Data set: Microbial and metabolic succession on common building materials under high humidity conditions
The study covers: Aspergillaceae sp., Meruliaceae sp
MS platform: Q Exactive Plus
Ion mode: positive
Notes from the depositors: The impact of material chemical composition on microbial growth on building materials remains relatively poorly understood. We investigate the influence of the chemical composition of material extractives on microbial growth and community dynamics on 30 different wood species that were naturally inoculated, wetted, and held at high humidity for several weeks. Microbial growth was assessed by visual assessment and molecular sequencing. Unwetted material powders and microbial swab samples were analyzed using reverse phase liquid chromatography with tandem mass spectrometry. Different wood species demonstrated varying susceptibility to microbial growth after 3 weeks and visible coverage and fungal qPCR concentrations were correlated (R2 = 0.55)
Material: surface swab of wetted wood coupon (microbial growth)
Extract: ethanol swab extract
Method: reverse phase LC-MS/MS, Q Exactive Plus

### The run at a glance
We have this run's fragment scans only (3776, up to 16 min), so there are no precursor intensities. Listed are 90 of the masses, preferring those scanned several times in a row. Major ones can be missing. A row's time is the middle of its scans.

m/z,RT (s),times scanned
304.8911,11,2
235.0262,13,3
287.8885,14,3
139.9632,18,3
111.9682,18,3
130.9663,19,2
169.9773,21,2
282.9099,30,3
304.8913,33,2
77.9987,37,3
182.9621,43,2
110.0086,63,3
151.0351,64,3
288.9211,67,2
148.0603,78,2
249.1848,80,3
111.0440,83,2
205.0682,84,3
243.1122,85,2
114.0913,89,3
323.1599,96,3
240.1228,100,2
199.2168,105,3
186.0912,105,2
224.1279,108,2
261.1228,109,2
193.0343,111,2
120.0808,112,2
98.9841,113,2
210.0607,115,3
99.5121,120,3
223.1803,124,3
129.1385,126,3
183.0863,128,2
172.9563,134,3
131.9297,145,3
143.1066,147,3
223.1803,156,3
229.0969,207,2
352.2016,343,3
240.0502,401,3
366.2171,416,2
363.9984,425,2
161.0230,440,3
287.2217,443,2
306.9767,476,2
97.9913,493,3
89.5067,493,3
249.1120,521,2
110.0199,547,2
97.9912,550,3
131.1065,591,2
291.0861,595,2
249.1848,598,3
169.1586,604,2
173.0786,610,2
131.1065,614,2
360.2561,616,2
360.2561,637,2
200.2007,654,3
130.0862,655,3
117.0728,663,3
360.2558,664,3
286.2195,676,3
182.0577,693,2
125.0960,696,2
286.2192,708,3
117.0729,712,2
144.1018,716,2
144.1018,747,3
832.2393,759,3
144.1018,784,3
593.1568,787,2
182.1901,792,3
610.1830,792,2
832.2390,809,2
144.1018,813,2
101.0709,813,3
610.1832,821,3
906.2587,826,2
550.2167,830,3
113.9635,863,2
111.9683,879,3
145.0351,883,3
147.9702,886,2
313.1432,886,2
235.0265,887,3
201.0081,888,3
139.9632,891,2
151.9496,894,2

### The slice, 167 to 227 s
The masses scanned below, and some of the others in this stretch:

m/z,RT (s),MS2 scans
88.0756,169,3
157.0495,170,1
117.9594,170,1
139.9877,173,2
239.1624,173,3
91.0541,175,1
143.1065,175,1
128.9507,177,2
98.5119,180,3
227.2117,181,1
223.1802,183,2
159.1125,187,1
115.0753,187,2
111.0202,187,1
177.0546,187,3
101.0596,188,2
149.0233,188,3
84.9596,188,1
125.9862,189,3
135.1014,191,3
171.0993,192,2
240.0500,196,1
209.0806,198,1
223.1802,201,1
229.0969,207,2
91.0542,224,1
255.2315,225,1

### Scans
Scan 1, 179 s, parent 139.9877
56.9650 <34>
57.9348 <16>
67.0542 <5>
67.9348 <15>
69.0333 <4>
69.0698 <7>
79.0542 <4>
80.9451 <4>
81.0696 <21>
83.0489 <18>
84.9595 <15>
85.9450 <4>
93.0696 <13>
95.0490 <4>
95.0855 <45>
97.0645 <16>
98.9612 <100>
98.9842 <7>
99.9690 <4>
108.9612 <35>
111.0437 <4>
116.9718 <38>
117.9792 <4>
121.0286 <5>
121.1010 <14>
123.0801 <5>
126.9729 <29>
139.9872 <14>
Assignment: Likely inorganic or metal-containing ion. A better scan would help confirm this.

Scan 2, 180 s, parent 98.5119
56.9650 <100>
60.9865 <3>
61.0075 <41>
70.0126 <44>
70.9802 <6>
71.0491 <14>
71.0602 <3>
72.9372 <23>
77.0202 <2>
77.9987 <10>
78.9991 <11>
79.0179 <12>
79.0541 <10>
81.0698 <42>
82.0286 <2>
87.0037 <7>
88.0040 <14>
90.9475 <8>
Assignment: Unknown.

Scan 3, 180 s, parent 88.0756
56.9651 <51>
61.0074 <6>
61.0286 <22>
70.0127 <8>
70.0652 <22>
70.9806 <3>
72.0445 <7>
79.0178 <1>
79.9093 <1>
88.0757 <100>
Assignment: C4H10NO+; most likely C4H9NO as [M+H]+. No structure assigned.

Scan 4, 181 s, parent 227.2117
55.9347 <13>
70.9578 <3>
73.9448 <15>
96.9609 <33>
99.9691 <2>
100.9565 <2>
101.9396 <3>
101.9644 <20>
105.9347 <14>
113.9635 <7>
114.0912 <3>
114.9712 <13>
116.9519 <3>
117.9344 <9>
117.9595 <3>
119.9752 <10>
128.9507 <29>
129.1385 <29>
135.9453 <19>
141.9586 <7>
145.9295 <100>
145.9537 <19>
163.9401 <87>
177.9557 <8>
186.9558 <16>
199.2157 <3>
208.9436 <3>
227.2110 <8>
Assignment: The ion is C13H27N2O+. A better scan would help confirm this. Much of the strong signal is not assigned to this ion.

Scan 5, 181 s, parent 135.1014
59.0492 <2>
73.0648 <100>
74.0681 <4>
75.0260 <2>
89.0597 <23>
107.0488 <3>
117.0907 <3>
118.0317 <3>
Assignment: Likely 2-(2-Ethoxyethoxy)ethanol, CCOCCOCCO (C6H14O3, [M+H]+).
Peak assignments:
89.0597 = C4H9O2+ (C2H6O lost)
73.0648 = C4H9O+ (C2H6O2 lost)
Candidates for C6H14O3 [M+H]+, with the chance of each:
2-(2-Ethoxyethoxy)ethanol, CCOCCOCCO 80%
other 20%

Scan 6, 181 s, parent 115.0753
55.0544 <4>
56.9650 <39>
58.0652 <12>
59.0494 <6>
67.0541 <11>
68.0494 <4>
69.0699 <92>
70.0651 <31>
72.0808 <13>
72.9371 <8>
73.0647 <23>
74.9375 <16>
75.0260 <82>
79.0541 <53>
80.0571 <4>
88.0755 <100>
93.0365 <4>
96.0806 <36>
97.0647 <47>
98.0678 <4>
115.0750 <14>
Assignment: Precursor loses H2O to 97.0647, 2 H2O to 79.0541, C2H2O to 73.0647, CH2O2 to 69.0699. Fragments with one fitting formula: 97.0647 C6H9O+, 70.0651 C4H8N+, 69.0699 C5H9+, 67.0541 C5H7+, 59.0494 C3H7O+, 58.0652 C3H8N+. Possible markers: 70.0651 (proline immonium).

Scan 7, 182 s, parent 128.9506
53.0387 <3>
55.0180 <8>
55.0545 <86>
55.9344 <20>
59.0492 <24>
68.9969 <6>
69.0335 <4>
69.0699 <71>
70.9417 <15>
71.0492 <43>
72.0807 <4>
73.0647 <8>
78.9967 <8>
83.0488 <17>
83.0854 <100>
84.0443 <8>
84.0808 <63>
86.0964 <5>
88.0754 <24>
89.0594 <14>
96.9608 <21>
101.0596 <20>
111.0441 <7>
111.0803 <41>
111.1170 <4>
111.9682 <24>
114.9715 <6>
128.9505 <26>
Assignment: Not annotated.

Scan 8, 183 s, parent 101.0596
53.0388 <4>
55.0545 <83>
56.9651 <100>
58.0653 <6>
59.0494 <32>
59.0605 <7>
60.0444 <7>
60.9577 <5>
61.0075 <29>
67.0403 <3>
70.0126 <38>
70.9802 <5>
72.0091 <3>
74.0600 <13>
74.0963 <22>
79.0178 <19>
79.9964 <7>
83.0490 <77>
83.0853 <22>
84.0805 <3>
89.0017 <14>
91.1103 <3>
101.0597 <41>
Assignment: The ion is C5H9O2+. May be an in-source fragment.

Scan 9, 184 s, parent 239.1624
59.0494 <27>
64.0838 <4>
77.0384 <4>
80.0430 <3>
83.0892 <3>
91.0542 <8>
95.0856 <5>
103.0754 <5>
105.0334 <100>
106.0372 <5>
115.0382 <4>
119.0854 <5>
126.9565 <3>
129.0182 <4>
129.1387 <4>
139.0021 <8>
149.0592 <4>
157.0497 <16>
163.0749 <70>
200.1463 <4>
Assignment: Tentative composition C12H24NaO3+. This spectrum alone may not be enough to confirm it.

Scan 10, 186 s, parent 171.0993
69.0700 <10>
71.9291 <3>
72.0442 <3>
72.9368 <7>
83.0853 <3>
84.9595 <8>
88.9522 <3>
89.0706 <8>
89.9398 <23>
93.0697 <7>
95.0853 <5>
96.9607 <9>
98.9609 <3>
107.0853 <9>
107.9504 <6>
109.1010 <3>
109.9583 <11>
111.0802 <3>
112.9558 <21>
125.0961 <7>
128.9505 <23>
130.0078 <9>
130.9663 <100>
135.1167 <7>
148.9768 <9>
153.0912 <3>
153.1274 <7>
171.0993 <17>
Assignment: The ion is C7H16NaO3+. This ion alone may not settle the call. Much of the strong signal is not assigned to this ion.

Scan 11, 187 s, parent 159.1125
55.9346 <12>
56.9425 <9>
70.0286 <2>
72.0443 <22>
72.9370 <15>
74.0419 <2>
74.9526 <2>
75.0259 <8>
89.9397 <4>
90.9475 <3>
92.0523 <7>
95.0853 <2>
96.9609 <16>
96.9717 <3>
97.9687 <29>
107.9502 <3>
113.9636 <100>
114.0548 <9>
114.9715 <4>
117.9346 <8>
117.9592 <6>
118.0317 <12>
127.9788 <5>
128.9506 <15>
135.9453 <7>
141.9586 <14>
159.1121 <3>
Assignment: Tentative composition C7H15N2O2+. This spectrum alone may not be enough to confirm it. Much of the strong signal is not assigned to this ion.

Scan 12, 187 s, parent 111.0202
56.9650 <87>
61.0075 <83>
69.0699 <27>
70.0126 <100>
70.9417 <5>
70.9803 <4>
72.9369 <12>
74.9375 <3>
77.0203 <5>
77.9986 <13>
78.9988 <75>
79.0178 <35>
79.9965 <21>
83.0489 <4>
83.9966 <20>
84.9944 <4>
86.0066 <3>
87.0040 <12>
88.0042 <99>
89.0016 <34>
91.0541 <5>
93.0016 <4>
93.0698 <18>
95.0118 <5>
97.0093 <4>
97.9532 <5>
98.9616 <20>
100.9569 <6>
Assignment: No confident match or formula.

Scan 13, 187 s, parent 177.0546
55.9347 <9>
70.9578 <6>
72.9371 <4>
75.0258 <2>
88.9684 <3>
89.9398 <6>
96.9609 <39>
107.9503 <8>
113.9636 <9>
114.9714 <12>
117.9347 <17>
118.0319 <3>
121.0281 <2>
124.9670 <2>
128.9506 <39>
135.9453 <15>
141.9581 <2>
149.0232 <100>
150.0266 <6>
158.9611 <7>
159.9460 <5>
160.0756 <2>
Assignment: Tentative composition C10H9O3+. May be an in-source fragment. Much of the strong signal is not assigned to this ion.

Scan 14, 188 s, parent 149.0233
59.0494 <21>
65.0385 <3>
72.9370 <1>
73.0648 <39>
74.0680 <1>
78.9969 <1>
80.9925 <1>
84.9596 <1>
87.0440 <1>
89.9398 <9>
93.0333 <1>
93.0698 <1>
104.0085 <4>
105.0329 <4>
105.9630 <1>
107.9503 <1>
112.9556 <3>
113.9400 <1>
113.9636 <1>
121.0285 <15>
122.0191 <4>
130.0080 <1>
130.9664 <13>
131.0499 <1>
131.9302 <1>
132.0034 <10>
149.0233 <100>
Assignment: Tentative composition C8H5O3+. May be an in-source fragment.

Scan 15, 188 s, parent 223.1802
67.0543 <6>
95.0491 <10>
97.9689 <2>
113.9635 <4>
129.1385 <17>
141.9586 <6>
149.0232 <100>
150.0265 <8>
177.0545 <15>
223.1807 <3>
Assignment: The ion is C13H23N2O+. A better scan would help confirm this. Much of the strong signal is not assigned to this ion.

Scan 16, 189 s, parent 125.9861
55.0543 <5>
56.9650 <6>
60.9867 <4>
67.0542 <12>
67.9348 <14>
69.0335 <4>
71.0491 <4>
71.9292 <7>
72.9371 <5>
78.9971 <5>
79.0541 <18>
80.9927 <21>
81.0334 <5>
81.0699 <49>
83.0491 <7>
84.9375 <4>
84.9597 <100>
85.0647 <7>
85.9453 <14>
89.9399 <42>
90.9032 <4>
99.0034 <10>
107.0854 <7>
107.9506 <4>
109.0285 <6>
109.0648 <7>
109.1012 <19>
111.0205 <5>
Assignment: Unassigned.

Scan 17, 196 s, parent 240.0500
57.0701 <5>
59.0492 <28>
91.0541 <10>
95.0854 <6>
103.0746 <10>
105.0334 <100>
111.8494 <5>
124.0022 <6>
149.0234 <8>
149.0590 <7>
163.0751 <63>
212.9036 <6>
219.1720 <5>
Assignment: Tentative composition C10H10NO6+.
Peak assignments:
149.0590 = C9H9O2+ (CHNO4 lost)
149.0234 = C8H5O3+ (C2H5NO3 lost)
105.0334 = C7H5O+
91.0541 = C7H7+

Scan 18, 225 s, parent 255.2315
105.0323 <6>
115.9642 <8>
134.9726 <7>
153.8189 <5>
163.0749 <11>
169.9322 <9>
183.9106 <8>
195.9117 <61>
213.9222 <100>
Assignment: Likely inorganic or metal-containing ion.

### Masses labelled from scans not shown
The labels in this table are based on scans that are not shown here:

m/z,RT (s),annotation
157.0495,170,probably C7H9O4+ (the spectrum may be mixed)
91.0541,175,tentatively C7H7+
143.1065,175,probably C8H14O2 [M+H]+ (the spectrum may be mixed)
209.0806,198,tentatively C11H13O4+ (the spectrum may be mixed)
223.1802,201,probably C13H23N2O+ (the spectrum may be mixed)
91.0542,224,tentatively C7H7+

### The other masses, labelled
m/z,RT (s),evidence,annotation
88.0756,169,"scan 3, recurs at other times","probably C4H9NO [M+H]+ (perhaps background, or a peak's tail)"
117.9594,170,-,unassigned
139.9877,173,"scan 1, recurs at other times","probably an inorganic or metal-containing ion (perhaps background, or a peak's tail)"
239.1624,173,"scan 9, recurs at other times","tentatively C12H24NaO3+ (perhaps background, or a peak's tail)"
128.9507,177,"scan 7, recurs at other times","unassigned (perhaps background, or a peak's tail)"
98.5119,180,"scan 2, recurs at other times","unassigned (perhaps background, or a peak's tail)"
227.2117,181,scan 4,probably C13H27N2O+ (the spectrum may be mixed)
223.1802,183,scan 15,probably C13H23N2O+ (the spectrum may be mixed)
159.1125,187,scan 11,tentatively C7H15N2O2+ (the spectrum may be mixed)
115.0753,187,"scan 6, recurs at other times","unassigned (perhaps background, or a peak's tail)"
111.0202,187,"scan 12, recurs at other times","unassigned (perhaps background, or a peak's tail)"
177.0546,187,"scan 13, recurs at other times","tentatively C10H9O3+ (the spectrum may be mixed) (perhaps background, or a peak's tail)"
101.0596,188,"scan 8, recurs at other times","probably C5H9O2+ (perhaps background, or a peak's tail)"
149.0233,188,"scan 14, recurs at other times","tentatively C8H5O3+ (perhaps background, or a peak's tail)"
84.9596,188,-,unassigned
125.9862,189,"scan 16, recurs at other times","unassigned (perhaps background, or a peak's tail)"
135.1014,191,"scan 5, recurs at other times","likely 2-(2-Ethoxyethoxy)ethanol, C6H14O3 [M+H]+, usually a lab contaminant (perhaps background, or a peak's tail)"
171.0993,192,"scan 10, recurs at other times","probably C7H16NaO3+ (the spectrum may be mixed) (perhaps background, or a peak's tail)"
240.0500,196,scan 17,tentatively C10H10NO6+
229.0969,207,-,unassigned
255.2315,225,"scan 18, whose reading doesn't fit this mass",unassigned